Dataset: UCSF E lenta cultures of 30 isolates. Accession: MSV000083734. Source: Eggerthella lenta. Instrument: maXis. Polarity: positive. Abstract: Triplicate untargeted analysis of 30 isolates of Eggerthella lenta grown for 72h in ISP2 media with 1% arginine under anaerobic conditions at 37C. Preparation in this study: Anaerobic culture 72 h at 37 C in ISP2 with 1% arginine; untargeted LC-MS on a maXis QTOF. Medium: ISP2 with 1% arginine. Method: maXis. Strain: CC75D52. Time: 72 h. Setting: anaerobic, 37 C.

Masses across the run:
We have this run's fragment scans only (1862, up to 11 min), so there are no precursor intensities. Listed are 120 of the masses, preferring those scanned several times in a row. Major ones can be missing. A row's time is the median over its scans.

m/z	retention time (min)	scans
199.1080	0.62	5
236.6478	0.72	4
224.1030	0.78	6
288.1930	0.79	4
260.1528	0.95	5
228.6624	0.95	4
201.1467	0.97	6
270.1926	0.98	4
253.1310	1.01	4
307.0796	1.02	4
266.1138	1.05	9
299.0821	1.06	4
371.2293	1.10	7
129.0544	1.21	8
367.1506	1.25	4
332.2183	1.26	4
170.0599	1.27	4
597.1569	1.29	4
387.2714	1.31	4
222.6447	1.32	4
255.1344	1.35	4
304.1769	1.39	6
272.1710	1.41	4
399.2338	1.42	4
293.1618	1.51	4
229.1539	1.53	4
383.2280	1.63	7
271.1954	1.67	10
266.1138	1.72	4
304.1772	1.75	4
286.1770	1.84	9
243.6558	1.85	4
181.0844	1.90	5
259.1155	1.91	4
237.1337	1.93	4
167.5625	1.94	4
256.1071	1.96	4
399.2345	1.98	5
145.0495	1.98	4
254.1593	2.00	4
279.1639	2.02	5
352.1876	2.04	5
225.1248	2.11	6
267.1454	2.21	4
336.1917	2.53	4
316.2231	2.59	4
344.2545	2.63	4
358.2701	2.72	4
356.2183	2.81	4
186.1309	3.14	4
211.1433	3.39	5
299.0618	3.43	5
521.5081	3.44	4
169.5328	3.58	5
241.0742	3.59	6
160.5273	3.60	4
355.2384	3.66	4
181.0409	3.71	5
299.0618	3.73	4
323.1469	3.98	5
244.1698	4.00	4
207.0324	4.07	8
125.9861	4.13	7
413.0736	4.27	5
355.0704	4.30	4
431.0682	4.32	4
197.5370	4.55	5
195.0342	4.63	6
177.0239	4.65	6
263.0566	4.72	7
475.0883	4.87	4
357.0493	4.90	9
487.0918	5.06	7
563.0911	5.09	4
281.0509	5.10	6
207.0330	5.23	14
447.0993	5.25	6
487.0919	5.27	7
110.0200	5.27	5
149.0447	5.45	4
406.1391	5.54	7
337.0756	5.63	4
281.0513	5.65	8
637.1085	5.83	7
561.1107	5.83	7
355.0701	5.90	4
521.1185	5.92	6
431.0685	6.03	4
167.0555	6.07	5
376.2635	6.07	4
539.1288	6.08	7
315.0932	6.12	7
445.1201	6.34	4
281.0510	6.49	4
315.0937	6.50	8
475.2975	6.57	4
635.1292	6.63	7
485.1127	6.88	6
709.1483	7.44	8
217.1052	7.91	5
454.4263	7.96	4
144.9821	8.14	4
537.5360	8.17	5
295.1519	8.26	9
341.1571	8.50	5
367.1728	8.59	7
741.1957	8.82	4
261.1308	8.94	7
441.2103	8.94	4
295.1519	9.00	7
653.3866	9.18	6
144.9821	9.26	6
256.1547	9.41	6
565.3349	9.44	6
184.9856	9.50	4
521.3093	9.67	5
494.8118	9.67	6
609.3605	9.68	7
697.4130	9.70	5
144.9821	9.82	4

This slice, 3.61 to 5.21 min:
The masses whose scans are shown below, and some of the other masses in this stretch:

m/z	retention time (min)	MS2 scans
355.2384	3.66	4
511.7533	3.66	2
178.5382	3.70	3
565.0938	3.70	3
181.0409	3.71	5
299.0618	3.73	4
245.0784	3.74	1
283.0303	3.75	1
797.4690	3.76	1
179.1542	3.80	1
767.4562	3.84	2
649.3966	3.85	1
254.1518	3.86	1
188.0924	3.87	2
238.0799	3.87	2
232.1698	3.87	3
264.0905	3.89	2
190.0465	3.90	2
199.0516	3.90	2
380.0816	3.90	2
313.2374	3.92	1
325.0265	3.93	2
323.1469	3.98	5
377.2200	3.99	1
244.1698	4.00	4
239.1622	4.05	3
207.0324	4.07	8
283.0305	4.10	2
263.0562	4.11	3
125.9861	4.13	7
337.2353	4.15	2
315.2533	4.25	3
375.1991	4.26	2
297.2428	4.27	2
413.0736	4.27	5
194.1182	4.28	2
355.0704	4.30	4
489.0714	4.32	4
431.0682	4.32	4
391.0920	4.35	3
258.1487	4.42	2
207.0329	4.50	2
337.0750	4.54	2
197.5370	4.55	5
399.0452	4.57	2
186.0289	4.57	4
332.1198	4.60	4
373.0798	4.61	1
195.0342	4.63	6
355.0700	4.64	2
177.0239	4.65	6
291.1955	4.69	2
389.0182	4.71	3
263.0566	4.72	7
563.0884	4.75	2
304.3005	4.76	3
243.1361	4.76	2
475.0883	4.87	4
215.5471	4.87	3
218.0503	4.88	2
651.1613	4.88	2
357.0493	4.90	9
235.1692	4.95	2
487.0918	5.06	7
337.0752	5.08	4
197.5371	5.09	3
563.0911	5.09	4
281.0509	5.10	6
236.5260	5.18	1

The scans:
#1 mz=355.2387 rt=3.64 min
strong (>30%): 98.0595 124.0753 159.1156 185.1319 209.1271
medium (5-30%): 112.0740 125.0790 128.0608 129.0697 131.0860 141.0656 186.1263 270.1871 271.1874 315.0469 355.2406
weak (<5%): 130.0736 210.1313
Composition C22H31N2O2+; not identified further.
Peaks: m/z 98.0595 C5H8NO+ | m/z 124.0753 C7H10NO+ | m/z 129.0697 C10H9+ | m/z 131.0860 C10H11+ | m/z 141.0656 C6H9N2O2+ | m/z 185.1319 C14H17+ | m/z 270.1871 C18H24NO+ (loss of C4H7NO) | m/z 355.2406 C22H31N2O2+ (precursor)

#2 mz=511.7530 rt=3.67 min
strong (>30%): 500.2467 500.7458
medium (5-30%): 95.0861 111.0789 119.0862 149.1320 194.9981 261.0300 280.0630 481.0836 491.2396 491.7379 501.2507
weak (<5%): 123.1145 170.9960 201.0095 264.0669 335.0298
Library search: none. No confident formula. Low-mass fragments fit 149.1320 C11H17+, 119.0862 C9H11+, 95.0861 C7H11+.

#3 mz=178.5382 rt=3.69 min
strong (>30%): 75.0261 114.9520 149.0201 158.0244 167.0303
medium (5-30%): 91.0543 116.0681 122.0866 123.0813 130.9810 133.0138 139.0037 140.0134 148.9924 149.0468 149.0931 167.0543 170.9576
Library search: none. No confident formula.

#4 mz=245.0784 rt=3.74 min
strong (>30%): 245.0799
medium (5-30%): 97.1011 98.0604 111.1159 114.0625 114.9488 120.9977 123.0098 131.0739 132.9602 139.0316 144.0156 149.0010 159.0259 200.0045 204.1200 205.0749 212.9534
Tentative composition C12H14NaO4+. A better scan would help confirm this.

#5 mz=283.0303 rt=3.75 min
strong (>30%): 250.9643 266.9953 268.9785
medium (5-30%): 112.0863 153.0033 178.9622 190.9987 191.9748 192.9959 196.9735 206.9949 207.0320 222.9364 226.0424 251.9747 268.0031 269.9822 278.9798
Reads as inorganic or metal-containing ion. A better scan would help confirm this.

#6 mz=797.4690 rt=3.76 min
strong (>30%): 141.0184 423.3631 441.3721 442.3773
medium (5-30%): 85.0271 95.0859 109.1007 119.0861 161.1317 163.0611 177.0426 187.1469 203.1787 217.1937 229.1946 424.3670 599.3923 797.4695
[M+H]+ of C42H68O14; a weak lead is Soyasaponin III, CC1(C)CC(O)C2(C)CCC3(C)C(=CCC4C5(C)CCC(OC6OC(C(=O)O)C(O)C(O)C6OC6OC(CO)C(O)C(O)C6O)C(C)(CO)C5CCC43C)C2C1 or something close to it.
Peaks: m/z 95.0859 C7H11+ | m/z 109.1007 C8H13+ | m/z 119.0861 C9H11+ | m/z 141.0184 C6H5O4+ | m/z 163.0611 C6H11O5+ | m/z 203.1787 C15H23+ | m/z 229.1946 C17H25+ | m/z 423.3631 C30H47O+ | m/z 441.3721 C30H49O2+ | m/z 599.3923 C36H55O7+ | m/z 797.4695 C42H69O14+ (precursor)

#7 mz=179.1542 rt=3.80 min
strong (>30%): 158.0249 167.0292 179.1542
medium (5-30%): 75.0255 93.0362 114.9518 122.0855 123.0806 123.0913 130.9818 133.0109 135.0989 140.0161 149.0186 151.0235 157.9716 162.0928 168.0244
Tentative composition C11H19N2+. A better scan would help confirm this. Some main peaks are unassigned, so the spectrum may be mixed.

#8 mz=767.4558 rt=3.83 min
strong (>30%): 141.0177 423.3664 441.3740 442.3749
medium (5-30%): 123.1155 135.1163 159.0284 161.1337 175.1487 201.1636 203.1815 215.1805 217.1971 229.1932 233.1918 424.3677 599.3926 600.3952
Likely Soyasaponin IV, CC1(C)CC(O)C2(C)CCC3(C)C(=CCC4C5(C)CCC(OC6OC(C(=O)O)C(O)C(O)C6OC6OCC(O)C(O)C6O)C(C)(CO)C5CCC43C)C2C1 or a close isomer (C41H66O13, [M+H]+).
Candidates for C41H66O13 [M+H]+, with the chance of each: Soyasaponin IV, CC1(C)CC(O)C2(C)CCC3(C)C(=CCC4C5(C)CCC(OC6OC(C(=O)O)C(O)C(O)C6OC6OCC(O)C(O)C6O)C(C)(CO)C5CCC43C)C2C1: 0.31 | CC1(C)CC(O)C2(C)CCC3(C)C(=CCC4C5(C)CCC(OC6OC(C(=O)O)C(O)C(O)C6OC6OC(CO)C(O)C6O)C(C)(CO)C5CCC43C)C2C1: 0.05 | none of these: 0.64
Peaks: m/z 135.1163 C10H15+ | m/z 141.0177 C6H5O4+ | m/z 159.0284 C6H7O5+ | m/z 161.1337 C12H17+ | m/z 175.1487 C13H19+ | m/z 201.1636 C15H21+ | m/z 215.1805 C16H23+ | m/z 233.1918 C16H25O+ | m/z 441.3740 C30H49O2+ | m/z 599.3926 C36H55O7+

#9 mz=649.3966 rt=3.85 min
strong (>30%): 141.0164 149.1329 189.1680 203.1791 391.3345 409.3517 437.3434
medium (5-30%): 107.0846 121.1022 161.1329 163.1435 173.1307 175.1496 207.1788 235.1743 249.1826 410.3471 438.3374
Composition C36H57O10+; not identified further. A better scan would help confirm this.

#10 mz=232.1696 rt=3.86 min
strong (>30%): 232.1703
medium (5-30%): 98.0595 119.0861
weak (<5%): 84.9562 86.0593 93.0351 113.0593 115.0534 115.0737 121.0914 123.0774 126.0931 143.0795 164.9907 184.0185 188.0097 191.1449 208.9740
C15H22NO+; most likely C15H21NO as [M+H]+. No structure assigned.
Peaks: m/z 86.0593 C4H8NO+ | m/z 98.0595 C5H8NO+ | m/z 119.0861 C9H11+ | m/z 232.1703 C15H22NO+ (precursor)

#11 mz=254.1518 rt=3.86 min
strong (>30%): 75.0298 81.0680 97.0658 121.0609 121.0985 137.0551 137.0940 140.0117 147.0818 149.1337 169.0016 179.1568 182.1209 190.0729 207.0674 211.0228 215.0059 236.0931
Appears at about the same time as scan 10, and the two masses fit one molecule, C15H21NO, as [M+H]+ there and [M+Na]+ here. From this scan alone: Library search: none. No confident formula. Low-mass fragments fit 149.1337 C11H17+, 97.0658 C6H9O+.

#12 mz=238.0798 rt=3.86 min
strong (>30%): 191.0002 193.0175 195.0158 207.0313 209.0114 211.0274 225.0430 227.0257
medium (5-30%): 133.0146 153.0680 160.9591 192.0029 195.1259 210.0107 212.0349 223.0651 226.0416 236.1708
Likely calcium adduct ion: CaC10H18N2S+. A better scan would help confirm this.

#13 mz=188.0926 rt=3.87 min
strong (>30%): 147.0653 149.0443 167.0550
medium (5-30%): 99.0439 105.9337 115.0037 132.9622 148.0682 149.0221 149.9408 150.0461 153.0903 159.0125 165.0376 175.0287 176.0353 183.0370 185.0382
Reads as siloxane background ion.

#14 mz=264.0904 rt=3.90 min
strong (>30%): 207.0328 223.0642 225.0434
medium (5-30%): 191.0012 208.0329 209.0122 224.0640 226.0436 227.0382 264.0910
Reads as siloxane background ion.

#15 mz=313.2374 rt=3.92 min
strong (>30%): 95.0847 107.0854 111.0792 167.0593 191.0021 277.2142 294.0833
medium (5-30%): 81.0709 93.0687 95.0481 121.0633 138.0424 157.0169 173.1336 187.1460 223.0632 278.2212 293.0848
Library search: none. No confident formula. Low-mass fragments fit 107.0854 C8H11+, 81.0709 C6H9+.

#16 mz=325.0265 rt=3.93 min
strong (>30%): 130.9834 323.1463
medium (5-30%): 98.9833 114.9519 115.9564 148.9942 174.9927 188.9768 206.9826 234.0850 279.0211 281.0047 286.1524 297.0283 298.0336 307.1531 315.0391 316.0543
Reads as siloxane background ion. A better scan would help confirm this.

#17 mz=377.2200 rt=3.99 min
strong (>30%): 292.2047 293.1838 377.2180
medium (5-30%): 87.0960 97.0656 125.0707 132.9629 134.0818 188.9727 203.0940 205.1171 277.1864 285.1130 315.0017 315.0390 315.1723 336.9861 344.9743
Tentative composition C22H30N2NaO2+. This ion alone may not settle the call. Some main peaks are unassigned, so the spectrum may be mixed.

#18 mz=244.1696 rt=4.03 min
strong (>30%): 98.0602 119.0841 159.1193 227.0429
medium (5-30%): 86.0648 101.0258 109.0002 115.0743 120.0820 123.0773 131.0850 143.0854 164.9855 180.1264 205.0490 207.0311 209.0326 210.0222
Tentative composition C16H22NO+.

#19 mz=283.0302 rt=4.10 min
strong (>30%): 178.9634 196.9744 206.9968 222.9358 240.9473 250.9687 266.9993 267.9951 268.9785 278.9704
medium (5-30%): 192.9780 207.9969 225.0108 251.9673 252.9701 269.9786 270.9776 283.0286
Reads as inorganic or metal-containing ion.

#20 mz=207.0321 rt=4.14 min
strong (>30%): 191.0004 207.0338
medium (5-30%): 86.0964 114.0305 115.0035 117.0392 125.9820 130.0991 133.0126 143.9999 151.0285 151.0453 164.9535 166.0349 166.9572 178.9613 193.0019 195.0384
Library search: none. No confident formula. Low-mass fragments fit 115.0035 C4H3O4+.

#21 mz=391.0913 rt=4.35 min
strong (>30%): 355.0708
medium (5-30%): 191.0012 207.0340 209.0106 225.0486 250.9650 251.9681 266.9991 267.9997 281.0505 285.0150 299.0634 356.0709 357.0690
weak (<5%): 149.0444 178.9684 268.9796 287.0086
Reads as siloxane background ion.

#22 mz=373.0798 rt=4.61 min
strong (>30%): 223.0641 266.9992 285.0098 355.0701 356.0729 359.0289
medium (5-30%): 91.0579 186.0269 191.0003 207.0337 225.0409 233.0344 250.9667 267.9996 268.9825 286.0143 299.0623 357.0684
Reads as siloxane background ion.

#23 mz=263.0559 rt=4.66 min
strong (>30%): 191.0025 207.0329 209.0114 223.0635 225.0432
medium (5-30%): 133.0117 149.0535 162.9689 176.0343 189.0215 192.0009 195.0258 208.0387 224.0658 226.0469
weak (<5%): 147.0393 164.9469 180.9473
Reads as siloxane background ion.

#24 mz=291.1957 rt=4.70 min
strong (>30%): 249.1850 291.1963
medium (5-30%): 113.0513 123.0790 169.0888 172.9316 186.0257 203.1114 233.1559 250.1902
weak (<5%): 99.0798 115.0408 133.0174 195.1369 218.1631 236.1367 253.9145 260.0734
Composition C18H27O3+; not identified further.
Candidates for C18H26O3 [M+H]+, with the chance of each: Inocoterone acetate, CCC1=C2CCC3(C)C(OC(C)=O)CCC3C2CCC1=O: 0.32 | COc1cc(C)c(OC(C)=O)c2c1C(C)CCC2C(C)C: 0.08 | 1-[2-hydroxy-4-methyl-6-(2-oxopropyl)phenyl]octan-1-one, CCCCCCCC(=O)c1c(O)cc(C)cc1CC(C)=O: 0.08 | none of these: 0.52
Peaks: m/z 99.0798 C6H11O+ | m/z 249.1850 C16H25O2+ (loss of C2H2O) | m/z 291.1963 C18H27O3+ (precursor)

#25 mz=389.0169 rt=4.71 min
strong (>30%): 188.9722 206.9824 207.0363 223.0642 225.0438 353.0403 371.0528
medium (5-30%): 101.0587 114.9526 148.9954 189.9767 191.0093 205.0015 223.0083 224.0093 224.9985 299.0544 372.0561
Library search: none. No confident formula. Precursor loses HCl to 353.0403.

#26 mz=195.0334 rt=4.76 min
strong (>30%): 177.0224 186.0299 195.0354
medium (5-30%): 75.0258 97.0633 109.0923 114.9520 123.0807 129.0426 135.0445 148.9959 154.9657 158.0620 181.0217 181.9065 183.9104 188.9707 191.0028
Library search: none. No confident formula. Precursor loses H2O to 177.0224.

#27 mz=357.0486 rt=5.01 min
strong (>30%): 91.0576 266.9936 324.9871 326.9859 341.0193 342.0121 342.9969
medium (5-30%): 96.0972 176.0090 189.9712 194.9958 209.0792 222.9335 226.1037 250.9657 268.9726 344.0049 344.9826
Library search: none. No confident formula. Precursor loses C6H10O5 to 194.9958.

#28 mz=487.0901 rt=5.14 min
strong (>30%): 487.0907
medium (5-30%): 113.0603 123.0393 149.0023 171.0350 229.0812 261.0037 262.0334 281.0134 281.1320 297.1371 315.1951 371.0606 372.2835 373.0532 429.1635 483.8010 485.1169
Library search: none. No confident formula. Low-mass fragments fit 113.0603 C6H9O2+.

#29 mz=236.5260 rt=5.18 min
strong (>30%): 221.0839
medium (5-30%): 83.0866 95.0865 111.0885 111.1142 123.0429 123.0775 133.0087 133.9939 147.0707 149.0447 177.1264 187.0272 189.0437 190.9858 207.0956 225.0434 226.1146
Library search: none. No confident formula.

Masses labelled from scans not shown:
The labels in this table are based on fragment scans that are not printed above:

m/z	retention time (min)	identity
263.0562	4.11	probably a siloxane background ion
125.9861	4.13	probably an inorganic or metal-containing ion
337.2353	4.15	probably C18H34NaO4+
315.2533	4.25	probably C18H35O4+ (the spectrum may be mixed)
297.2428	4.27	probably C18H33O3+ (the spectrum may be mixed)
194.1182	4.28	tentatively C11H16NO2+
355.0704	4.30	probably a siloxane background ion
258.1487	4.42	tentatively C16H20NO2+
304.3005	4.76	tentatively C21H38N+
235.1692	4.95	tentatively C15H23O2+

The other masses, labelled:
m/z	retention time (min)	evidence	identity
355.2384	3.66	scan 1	C22H31N2O2+
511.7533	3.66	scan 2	unknown
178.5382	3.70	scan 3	unknown
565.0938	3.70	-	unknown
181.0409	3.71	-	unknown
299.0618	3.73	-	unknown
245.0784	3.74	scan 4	tentatively C12H14NaO4+
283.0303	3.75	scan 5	probably an inorganic or metal-containing ion
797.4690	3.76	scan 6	tentatively Soyasaponin III or an isomer, C42H68O14 [M+H]+
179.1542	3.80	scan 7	tentatively C11H19N2+ (the spectrum may be mixed)
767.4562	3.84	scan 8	likely Soyasaponin IV or an isomer, C41H66O13 [M+H]+
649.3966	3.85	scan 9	probably C36H57O10+
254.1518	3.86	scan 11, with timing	probably [M+Na]+ of the molecule that gives 232.1698 (C15H21NO)
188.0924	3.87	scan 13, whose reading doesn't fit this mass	unknown
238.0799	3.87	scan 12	probably a calcium adduct ion
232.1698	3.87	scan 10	probably C15H21NO [M+H]+
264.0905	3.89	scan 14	probably a siloxane background ion
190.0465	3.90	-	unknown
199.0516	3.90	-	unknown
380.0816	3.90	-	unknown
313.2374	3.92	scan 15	unknown
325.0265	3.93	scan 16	probably a siloxane background ion
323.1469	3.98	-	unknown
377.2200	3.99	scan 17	tentatively C22H30N2NaO2+ (the spectrum may be mixed)
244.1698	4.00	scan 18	tentatively C16H22NO+
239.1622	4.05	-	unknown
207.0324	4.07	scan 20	unknown
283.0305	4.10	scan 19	probably an inorganic or metal-containing ion
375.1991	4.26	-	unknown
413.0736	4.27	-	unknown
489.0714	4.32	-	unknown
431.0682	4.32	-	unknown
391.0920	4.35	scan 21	probably a siloxane background ion
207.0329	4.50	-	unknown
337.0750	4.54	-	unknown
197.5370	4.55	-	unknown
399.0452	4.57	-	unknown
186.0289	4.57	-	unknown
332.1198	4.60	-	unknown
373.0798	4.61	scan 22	probably a siloxane background ion
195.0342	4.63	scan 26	unknown
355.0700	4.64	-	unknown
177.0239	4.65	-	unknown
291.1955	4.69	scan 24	C18H27O3+
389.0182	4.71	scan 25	unknown
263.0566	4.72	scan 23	probably a siloxane background ion
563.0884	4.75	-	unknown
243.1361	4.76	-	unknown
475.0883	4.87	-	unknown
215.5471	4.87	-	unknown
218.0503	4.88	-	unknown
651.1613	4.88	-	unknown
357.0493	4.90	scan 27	unknown
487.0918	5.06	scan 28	unknown
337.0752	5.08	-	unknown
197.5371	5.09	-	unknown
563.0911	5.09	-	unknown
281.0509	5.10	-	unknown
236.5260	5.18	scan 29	unknown

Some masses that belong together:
- At 3.87 min, 2 masses probably come from one molecule, C15H21NO: 232.1698 [M+H]+ and 254.1518 [M+Na]+.